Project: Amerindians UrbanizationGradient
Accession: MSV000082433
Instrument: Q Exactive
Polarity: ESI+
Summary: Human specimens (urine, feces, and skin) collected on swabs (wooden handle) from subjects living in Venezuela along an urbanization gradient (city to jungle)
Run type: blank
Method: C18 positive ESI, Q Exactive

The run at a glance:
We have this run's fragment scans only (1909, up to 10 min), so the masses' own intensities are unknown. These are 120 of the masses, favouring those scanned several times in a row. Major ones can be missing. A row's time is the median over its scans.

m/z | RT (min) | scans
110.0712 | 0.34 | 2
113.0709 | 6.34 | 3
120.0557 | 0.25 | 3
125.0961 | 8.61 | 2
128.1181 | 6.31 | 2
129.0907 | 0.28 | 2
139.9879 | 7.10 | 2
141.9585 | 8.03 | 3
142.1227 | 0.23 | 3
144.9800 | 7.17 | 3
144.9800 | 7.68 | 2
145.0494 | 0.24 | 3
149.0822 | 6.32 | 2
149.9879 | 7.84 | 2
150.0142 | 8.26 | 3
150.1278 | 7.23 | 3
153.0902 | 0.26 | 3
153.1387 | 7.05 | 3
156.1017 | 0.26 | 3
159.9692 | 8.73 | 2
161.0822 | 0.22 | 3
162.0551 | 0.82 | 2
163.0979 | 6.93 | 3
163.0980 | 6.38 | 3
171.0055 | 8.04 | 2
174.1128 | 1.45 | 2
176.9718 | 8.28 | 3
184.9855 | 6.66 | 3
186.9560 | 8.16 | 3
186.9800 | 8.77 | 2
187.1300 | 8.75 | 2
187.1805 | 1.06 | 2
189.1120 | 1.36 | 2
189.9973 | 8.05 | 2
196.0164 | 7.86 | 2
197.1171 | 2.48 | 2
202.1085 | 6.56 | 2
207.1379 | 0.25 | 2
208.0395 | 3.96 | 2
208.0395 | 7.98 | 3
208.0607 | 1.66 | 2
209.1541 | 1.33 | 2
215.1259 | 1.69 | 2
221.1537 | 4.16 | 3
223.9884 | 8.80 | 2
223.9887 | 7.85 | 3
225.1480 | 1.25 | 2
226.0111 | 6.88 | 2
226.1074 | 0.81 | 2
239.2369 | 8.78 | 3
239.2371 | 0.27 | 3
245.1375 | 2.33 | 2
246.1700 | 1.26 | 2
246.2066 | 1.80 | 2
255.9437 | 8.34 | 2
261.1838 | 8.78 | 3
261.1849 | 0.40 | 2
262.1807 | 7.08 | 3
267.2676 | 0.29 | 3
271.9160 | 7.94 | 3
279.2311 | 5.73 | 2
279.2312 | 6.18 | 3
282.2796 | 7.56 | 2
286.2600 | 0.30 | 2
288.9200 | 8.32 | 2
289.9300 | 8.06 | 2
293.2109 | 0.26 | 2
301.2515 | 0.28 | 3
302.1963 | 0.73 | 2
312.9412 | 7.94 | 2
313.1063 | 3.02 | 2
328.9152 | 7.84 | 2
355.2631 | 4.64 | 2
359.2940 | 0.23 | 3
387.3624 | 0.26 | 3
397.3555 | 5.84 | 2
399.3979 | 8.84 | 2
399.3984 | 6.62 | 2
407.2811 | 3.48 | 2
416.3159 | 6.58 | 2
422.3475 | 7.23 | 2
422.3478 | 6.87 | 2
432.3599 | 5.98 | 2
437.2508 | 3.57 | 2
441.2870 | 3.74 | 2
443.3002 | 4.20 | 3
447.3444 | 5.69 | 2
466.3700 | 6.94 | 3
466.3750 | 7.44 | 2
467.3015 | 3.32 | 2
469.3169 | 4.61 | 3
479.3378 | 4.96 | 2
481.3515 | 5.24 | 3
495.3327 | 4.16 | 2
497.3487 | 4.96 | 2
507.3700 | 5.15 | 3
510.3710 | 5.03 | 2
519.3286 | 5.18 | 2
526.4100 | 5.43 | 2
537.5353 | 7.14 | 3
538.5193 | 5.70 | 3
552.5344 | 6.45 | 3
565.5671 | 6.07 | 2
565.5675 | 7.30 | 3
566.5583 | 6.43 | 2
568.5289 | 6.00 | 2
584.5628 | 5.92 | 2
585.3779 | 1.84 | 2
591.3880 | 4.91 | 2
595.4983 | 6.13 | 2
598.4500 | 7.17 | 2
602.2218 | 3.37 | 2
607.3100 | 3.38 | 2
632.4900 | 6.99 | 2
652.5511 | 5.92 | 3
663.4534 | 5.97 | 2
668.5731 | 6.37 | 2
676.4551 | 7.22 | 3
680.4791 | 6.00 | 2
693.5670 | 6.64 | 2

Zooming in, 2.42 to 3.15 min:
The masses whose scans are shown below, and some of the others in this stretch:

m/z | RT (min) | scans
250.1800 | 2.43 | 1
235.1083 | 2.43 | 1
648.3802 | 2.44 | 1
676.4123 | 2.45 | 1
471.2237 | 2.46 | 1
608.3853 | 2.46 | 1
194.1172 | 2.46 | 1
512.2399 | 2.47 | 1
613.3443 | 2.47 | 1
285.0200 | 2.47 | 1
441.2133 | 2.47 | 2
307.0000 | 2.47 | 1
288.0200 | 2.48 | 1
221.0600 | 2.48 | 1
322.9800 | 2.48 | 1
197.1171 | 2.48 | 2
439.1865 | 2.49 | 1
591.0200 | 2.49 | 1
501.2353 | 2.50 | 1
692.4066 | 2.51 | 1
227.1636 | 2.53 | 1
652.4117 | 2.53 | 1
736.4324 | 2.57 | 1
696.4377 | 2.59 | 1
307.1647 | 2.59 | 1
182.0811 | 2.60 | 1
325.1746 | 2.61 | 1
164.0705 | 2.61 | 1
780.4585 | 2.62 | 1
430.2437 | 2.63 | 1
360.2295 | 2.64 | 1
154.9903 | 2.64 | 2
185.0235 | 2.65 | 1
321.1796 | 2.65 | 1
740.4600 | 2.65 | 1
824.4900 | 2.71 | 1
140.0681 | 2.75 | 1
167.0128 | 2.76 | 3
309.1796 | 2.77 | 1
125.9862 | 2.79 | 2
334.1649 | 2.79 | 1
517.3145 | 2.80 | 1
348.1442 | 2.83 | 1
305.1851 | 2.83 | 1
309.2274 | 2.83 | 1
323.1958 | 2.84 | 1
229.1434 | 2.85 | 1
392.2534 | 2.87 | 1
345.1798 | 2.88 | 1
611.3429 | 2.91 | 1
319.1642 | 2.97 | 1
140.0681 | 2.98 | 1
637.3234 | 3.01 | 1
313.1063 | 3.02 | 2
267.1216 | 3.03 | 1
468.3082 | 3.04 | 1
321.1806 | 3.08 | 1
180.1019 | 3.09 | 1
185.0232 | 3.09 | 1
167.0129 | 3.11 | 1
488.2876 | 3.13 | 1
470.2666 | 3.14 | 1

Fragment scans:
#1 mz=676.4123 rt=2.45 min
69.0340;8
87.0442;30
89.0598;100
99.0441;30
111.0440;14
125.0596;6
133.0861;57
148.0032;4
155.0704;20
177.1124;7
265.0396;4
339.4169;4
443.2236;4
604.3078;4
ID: Best ion formula, uncertain: C30H62NO15+.
Annotated peaks: 177.1124 = C8H17O4+ | 155.0704 = C8H11O3+ | 133.0861 = C6H13O3+ | 125.0596 = C7H9O2+ | 111.0440 = C6H7O2+ | 99.0441 = C5H7O2+ | 89.0598 = C4H9O2+ | 87.0442 = C4H7O2+ | 69.0340 = C4H5O+
Chance of each structure for C30H58O15 [M+NH4]+: CCOCCOCCOCCOCCOCCOC1COC2C(OCCOCCOCCOCCOCCOCCO)COC12 (in silico), p=12% | not listed, p=88%

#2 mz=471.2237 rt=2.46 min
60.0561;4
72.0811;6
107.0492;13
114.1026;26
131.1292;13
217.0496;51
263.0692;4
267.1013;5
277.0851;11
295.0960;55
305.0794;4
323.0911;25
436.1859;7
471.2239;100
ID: C24H31N4O6+; most likely C24H30N4O6 as [M+H]+. No structure assigned.
Annotated peaks: 471.2239 = C24H31N4O6+ precursor | 436.1859 = C24H26N3O5+ (loss of H2O + NH3) | 323.0911 = C19H15O5+ | 295.0960 = C18H15O4+ | 277.0851 = C18H13O3+ | 267.1013 = C17H15O3+ | 217.0496 = C12H9O4+ | 131.1292 = C5H15N4+ | 114.1026 = C5H12N3+ | 107.0492 = C7H7O+ | 72.0811 = C4H10N+

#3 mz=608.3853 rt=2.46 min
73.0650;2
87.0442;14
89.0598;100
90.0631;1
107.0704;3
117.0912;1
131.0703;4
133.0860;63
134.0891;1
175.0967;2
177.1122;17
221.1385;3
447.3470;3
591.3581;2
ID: Tentative: HO-PEG13-OH (C26H54O14, [M+NH4]+), OCCOCCOCCOCCOCCOCCOCCOCCOCCOCCOCCOCCOCCO, or a close isomer.
Annotated peaks: 221.1385 = C10H21O5+ | 177.1122 = C8H17O4+ | 133.0860 = C6H13O3+ | 117.0912 = C6H13O2+ | 89.0598 = C4H9O2+ | 87.0442 = C4H7O2+ | 73.0650 = C4H9O+

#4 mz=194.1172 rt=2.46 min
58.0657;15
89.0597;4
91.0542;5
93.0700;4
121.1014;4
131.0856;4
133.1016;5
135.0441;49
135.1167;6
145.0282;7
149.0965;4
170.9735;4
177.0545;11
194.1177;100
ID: Best ion formula, uncertain: C11H16NO2+.
Annotated peaks: 194.1177 = C11H16NO2+ precursor | 149.0965 = C10H13O+ (loss of CH3NO) | 135.1167 = C10H15+ (loss of CHNO2) | 135.0441 = C8H7O2+ (loss of C3H9N) | 133.1016 = C10H13+ (loss of CH3NO2) | 131.0856 = C10H11+ (loss of CH5NO2) | 93.0700 = C7H9+ | 91.0542 = C7H7+ | 58.0657 = C3H8N+
Chance of each structure for C11H16NO2 [M]+: (4-carboxyphenyl)methyl-trimethylazanium, C[N+](C)(C)Cc1ccc(C(=O)O)cc1, p=16% | not listed, p=84%

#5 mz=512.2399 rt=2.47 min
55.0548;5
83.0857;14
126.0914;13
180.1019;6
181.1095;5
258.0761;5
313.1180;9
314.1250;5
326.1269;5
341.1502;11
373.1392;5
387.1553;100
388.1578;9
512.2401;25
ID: Best ion formula, uncertain: C25H36NO10+. What was isolated is the M+2 isotope of that ion.

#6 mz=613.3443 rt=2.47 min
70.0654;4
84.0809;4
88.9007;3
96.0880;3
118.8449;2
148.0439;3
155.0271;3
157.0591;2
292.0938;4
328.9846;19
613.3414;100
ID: Appears at about the same time as scan 3, and the two masses fit one molecule, C26H54O14, as [M+NH4]+ there and [M+Na]+ here. Without that clue: By mass alone: 84.0809 C5H10N+, 70.0654 C4H8N+. Commonly read as 84.0809 (lysine or pipecolate immonium), 70.0654 (proline immonium), though other structures fit.

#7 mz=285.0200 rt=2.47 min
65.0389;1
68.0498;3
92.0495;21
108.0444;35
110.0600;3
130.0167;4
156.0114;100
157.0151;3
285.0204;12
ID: [M+H]+, C10H9ClN4O2S, Nc1ccc(S(=O)(=O)Nc2ccc(Cl)nn2)cc1, Sulfachloropyridazine [level 2] The spectrum does not separate it from Sulfaclozine (Nc1ccc(S(=O)(=O)Nc2cncc(Cl)n2)cc1).
Annotated peaks: 285.0204 = C10H10ClN4O2S+ precursor | 156.0114 = C6H6NO2S+ | 130.0167 = C4H5ClN3+ | 110.0600 = C6H8NO+ | 108.0444 = C6H6NO+ | 92.0495 = C6H6N+ | 68.0498 = C4H6N+ | 65.0389 = C5H5+

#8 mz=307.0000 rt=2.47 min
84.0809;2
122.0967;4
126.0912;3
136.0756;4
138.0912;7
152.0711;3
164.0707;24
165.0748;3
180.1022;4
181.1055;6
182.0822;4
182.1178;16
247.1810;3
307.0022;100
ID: Comes out with scan 7, and together they fit one molecule, C10H9ClN4O2S, as [M+H]+ there and [M+Na]+ here. From this scan alone: By mass alone: 84.0809 C5H10N+.

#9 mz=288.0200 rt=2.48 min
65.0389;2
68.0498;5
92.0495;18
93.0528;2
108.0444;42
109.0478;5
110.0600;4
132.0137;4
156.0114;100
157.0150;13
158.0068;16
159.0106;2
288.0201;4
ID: [M+H]+ of C10H10ClN3O3S; best candidate, uncertain: Cc1onc(NS(=O)(=O)c2ccc(N)cc2)c1Cl.
Annotated peaks: 288.0201 = C10H11ClN3O3S+ precursor | 156.0114 = C6H6NO2S+ | 110.0600 = C6H8NO+ | 108.0444 = C6H6NO+ | 92.0495 = C6H6N+ | 68.0498 = C4H6N+
Chance of each structure for C10H10ClN3O3S [M+H]+: Cc1onc(NS(=O)(=O)c2ccc(N)cc2)c1Cl, p=67% | not listed, p=33%

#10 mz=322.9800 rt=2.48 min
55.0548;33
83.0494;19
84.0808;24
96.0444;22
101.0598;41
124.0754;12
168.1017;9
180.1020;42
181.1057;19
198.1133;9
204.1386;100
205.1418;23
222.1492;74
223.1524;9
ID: By mass alone: 84.0808 C5H10N+, 55.0548 C4H7+. Commonly read as 84.0808 (lysine or pipecolate immonium), though other structures fit.

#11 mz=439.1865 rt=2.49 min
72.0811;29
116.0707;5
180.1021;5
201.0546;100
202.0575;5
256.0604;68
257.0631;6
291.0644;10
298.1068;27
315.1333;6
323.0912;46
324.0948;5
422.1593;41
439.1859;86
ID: C24H27N2O6+; most likely C24H26N2O6 as [M+H]+. No structure assigned.
Annotated peaks: 439.1859 = C24H27N2O6+ precursor | 422.1593 = C24H24NO6+ (loss of NH3) | 323.0912 = C19H15O5+ | 315.1333 = C17H19N2O4+ | 298.1068 = C17H16NO4+ | 291.0644 = C18H11O4+ | 256.0604 = C14H10NO4+ | 201.0546 = C12H9O3+ | 180.1021 = C10H14NO2+ | 116.0707 = C5H10NO2+ | 72.0811 = C4H10N+

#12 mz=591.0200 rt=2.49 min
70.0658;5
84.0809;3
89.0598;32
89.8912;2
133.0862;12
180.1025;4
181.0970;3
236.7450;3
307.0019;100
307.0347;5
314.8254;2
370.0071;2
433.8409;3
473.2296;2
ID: [2M+Na]+ of C10H9ClN4O2S; best candidate, uncertain: Sulfachloropyridazine, Nc1ccc(S(=O)(=O)Nc2ccc(Cl)nn2)cc1. This ion alone may not settle the call.
Annotated peaks: 70.0658 = C4H8N+

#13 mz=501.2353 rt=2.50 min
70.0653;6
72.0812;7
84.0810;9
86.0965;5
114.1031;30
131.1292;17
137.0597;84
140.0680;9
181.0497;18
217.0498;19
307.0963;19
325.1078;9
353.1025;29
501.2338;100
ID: Best ion formula, uncertain: C25H33N4O7+.
Annotated peaks: 501.2338 = C25H33N4O7+ precursor | 353.1025 = C20H17O6+ | 325.1078 = C19H17O5+ | 307.0963 = C19H15O4+ | 181.0497 = C9H9O4+ | 137.0597 = C8H9O2+ | 131.1292 = C5H15N4+ | 114.1031 = C5H12N3+ | 86.0965 = C5H12N+ | 84.0810 = C5H10N+ | 72.0812 = C4H10N+ | 70.0653 = C4H8N+

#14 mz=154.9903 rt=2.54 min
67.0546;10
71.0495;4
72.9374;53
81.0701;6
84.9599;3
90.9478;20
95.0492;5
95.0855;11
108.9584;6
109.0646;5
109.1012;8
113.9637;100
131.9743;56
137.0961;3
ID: Reads as inorganic or metal-containing ion.

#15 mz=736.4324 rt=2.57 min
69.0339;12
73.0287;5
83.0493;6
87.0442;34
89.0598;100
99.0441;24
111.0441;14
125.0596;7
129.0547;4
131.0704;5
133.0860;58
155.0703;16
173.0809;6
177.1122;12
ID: C32H66NO17+; most likely C32H62O17 as [M+NH4]+. No structure assigned.
Annotated peaks: 177.1122 = C8H17O4+ | 173.0809 = C8H13O4+ | 155.0703 = C8H11O3+ | 133.0860 = C6H13O3+ | 131.0704 = C6H11O3+ | 125.0596 = C7H9O2+ | 111.0441 = C6H7O2+ | 99.0441 = C5H7O2+ | 89.0598 = C4H9O2+ | 87.0442 = C4H7O2+ | 83.0493 = C5H7O+ | 73.0287 = C3H5O2+ | 69.0339 = C4H5O+
Chance of each structure for C32H62O17 [M+NH4]+: OCCOCCOCCOCCOCCOCCOCCOC1COC2C(OCCOCCOCCOCCOCCOCCO)COC12 (in silico), p=12% | not listed, p=88%

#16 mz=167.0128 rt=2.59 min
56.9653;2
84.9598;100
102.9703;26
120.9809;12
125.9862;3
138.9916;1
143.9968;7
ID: Reads as inorganic or metal-containing ion.

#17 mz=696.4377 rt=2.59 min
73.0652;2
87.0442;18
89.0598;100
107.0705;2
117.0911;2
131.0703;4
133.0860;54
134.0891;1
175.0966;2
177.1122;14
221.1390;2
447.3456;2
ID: Likely HO-PEG15-OH, OCCOCCOCCOCCOCCOCCOCCOCCOCCOCCOCCOCCOCCOCCOCCO (C30H62O16, [M+NH4]+).
Annotated peaks: 177.1122 = C8H17O4+ from *CCOCCOCCOCCO | 133.0860 = C6H13O3+ from *CCOCCOCCO | 131.0703 = C6H11O3+ | 89.0598 = C4H9O2+ from *CCOCCO | 87.0442 = C4H7O2+
Chance of each structure for C30H62O16 [M+NH4]+: HO-PEG15-OH, OCCOCCOCCOCCOCCOCCOCCOCCOCCOCCOCCOCCOCCOCCOCCO, p=89% | not listed, p=11%

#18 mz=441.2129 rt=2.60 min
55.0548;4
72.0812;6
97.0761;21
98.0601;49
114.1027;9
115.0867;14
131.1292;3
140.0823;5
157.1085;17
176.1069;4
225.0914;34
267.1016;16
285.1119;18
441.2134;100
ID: C23H29N4O5+; most likely C23H28N4O5 as [M+H]+. No structure assigned.
Annotated peaks: 441.2134 = C23H29N4O5+ precursor | 285.1119 = C17H17O4+ | 267.1016 = C17H15O3+ | 225.0914 = C15H13O2+ | 176.1069 = C11H14NO+ | 157.1085 = C6H13N4O+ | 140.0823 = C6H10N3O+ | 131.1292 = C5H15N4+ | 115.0867 = C5H11N2O+ | 114.1027 = C5H12N3+ | 98.0601 = C5H8NO+ | 97.0761 = C5H9N2+ | 72.0812 = C4H10N+ | 55.0548 = C4H7+
Chance of each structure for C23H28N4O5 [M+H]+: N=C(N)NCCCCNC(=O)C1c2cc(CCC(=O)O)ccc2OC1c1ccc(O)cc1 (in silico), p=13% | N=C(N)NCCCCNC(=O)C1C(c2ccc(O)cc2)C(C(=O)O)C1c1ccc(O)cc1 (in silico), p=3% | not listed, p=84%

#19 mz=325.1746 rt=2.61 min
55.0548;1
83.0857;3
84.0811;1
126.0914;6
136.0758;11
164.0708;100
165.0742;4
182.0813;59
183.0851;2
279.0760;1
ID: Best ion formula, uncertain: C16H25N2O5+. This ion alone may not settle the call.
Annotated peaks: 182.0813 = C9H12NO3+ | 164.0708 = C9H10NO2+ | 136.0758 = C8H10NO+ | 126.0914 = C7H12NO+

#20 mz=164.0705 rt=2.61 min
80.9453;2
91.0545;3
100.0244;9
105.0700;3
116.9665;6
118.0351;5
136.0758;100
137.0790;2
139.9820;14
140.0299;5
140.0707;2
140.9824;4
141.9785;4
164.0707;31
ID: The ion is C9H10NO2+. This scan alone may not settle the call.
Annotated peaks: 164.0707 = C9H10NO2+ precursor | 136.0758 = C8H10NO+ (loss of CO)
Chance of each structure for C9H11NO3 [M+H-H2O]+: Tyrosine, NC(Cc1ccc(O)cc1)C(=O)O, p=13% | not listed, p=87%

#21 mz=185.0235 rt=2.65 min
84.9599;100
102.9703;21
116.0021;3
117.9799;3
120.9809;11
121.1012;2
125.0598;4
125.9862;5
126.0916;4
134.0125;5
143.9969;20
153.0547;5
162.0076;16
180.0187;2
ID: Probably not a sample metabolite as such: calcium adduct ion, CaC5H9N2O3+.

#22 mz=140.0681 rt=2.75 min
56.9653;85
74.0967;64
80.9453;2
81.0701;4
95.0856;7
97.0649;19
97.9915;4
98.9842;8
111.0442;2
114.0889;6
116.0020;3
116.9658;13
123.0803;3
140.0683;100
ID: No confident match or formula.

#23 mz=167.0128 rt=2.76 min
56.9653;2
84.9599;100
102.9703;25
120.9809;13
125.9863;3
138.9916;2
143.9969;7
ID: Reads as inorganic or metal-containing ion.

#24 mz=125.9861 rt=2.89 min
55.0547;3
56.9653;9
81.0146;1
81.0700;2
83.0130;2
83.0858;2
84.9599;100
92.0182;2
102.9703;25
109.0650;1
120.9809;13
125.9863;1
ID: Probably not a sample metabolite as such: calcium adduct ion, CaC3H4NO2+.

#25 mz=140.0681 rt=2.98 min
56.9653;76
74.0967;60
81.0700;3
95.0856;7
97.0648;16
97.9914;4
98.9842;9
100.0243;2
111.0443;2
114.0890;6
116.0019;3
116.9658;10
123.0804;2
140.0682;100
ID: Best ion formula, uncertain: C5H11NNaO2+. This spectrum alone may not be enough to confirm it. Some main peaks are unassigned, so the spectrum may be mixed.

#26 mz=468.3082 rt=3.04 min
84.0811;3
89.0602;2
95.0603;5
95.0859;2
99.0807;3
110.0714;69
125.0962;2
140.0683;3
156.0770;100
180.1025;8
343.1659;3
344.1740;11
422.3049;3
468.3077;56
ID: C24H42N3O6+; most likely C24H41N3O6 as [M+H]+. No structure assigned.
Annotated peaks: 468.3077 = C24H42N3O6+ precursor | 180.1025 = C10H14NO2+ | 156.0770 = C6H10N3O2+ | 110.0714 = C5H8N3+ | 95.0603 = C5H7N2+

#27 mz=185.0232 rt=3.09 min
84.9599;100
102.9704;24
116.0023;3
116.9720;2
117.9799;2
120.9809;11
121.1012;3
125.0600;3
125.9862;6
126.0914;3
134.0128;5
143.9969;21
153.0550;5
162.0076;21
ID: Probably not a sample metabolite as such: calcium adduct ion, CaC5H9N2O3+.

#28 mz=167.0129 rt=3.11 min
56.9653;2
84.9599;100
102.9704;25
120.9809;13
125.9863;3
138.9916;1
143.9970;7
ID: Reads as inorganic or metal-containing ion.

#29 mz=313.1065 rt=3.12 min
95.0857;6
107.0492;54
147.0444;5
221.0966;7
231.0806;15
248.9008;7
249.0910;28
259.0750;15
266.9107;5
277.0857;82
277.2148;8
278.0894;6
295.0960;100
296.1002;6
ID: C18H17O5+; most likely C18H16O5 as [M+H]+. No structure assigned.
Annotated peaks: 295.0960 = C18H15O4+ (loss of H2O) | 277.0857 = C18H13O3+ (loss of 2 H2O) | 259.0750 = C18H11O2+ (loss of 3 H2O) | 249.0910 = C17H13O2+ (loss of CH2O2 + H2O) | 231.0806 = C17H11O+ | 221.0966 = C16H13O+ (loss of C2H4O4) | 147.0444 = C9H7O2+ | 107.0492 = C7H7O+ | 95.0857 = C7H11+

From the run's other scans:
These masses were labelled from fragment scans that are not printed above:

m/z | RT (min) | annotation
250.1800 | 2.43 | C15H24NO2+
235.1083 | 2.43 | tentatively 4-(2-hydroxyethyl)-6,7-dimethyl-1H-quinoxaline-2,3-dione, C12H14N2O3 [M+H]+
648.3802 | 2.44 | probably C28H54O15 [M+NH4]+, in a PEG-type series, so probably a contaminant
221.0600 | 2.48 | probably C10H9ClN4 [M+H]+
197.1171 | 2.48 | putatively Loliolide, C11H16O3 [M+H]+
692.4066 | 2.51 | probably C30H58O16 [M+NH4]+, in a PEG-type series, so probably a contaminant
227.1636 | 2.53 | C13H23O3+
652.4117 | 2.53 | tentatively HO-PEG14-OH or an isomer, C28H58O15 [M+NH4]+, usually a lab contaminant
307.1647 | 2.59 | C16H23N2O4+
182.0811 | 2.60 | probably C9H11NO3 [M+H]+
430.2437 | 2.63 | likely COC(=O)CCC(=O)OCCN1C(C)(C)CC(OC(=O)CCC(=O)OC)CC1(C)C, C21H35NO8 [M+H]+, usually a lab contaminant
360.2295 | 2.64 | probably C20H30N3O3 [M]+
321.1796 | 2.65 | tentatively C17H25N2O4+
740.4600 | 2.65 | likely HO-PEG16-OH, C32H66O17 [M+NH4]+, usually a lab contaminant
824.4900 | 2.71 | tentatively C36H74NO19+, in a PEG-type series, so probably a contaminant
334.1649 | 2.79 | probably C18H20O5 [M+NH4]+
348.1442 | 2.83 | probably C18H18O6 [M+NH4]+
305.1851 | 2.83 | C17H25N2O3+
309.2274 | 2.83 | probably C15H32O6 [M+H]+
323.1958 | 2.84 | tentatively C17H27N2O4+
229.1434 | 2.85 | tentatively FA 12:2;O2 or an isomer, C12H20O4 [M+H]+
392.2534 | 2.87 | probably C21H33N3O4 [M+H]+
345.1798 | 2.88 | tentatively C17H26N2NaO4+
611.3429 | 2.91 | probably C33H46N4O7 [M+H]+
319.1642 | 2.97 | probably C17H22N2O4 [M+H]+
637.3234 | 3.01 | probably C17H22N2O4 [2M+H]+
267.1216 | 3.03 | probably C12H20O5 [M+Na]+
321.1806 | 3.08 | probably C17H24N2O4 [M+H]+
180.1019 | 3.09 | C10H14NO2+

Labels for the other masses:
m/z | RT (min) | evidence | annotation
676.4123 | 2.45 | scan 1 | tentatively C30H62NO15+
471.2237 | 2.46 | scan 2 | probably C24H30N4O6 [M+H]+
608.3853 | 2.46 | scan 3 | tentatively HO-PEG13-OH or an isomer, C26H54O14 [M+NH4]+, usually a lab contaminant
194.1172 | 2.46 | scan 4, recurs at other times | tentatively C11H16NO2+ (perhaps background, or a peak's tail)
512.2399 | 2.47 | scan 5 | perhaps an isotope peak of C25H36NO10+
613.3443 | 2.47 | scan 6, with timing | probably [M+Na]+ of the molecule that gives 608.3853 (tentatively HO-PEG13-OH or an isomer), usually a lab contaminant
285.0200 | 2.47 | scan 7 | putatively Sulfachloropyridazine or an isomer, C10H9ClN4O2S [M+H]+, often an added standard
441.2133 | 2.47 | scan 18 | probably C23H28N4O5 [M+H]+
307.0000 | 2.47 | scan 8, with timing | probably [M+Na]+ of the molecule that gives 285.0200 (putatively Sulfachloropyridazine or an isomer), often an added standard
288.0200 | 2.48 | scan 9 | tentatively Cc1onc(NS(=O)(=O)c2ccc(N)cc2)c1Cl, C10H10ClN3O3S [M+H]+, often an added standard
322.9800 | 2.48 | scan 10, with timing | probably [M+K]+ of the molecule that gives 591.0200 (tentatively Sulfachloropyridazine), often an added standard
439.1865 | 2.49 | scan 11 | probably C24H26N2O6 [M+H]+
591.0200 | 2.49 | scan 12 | tentatively Sulfachloropyridazine, C10H9ClN4O2S [2M+Na]+, often an added standard
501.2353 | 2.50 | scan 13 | tentatively C25H33N4O7+
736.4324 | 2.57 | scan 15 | probably C32H62O17 [M+NH4]+, in a PEG-type series, so probably a contaminant
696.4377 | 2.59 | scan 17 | likely HO-PEG15-OH, C30H62O16 [M+NH4]+, usually a lab contaminant
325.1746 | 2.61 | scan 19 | tentatively C16H25N2O5+
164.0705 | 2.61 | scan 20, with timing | probably [M+H-H2O]+ of the molecule that gives 182.0811 (C9H11NO3)
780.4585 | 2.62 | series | likely a PEG-type polymer or detergent, one of a series 44.026 Da apart in neutral mass
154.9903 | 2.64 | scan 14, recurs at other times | probably an inorganic or metal-containing ion (perhaps background, or a peak's tail)
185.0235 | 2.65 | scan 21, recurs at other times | probably a calcium adduct ion (perhaps background, or a peak's tail)
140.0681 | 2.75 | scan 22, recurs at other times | not assigned (perhaps background, or a peak's tail)
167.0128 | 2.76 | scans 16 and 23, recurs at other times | probably an inorganic or metal-containing ion (perhaps background, or a peak's tail)
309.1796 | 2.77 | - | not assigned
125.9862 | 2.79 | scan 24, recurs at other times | probably a calcium adduct ion (perhaps background, or a peak's tail)
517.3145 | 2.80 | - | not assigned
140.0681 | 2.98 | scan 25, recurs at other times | tentatively C5H11NNaO2+ (the spectrum may be mixed) (perhaps background, or a peak's tail)
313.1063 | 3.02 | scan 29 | probably C18H16O5 [M+H]+
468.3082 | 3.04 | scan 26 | probably C24H41N3O6 [M+H]+
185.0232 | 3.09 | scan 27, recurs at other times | probably a calcium adduct ion (perhaps background, or a peak's tail)
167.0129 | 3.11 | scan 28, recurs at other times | probably an inorganic or metal-containing ion (perhaps background, or a peak's tail)
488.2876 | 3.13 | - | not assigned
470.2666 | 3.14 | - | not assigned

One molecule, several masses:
- At 2.46 min, 2 masses probably come from one molecule, tentatively HO-PEG13-OH or an isomer (C26H54O14), usually a lab contaminant: 608.3853 [M+NH4]+ and 613.3443 [M+Na]+.
- At 2.47 min, 2 masses probably come from one molecule, putatively Sulfachloropyridazine or an isomer (C10H9ClN4O2S), often an added standard: 285.0200 [M+H]+ and 307.0000 [M+Na]+.
- At 2.49 min, 2 masses probably come from one molecule, tentatively Sulfachloropyridazine (C10H9ClN4O2S), often an added standard: 591.0200 [2M+Na]+ and 322.9800 [M+K]+.
- At 2.60 min, 2 masses probably come from one molecule, C9H11NO3: 182.0811 [M+H]+ and 164.0705 [M+H-H2O]+.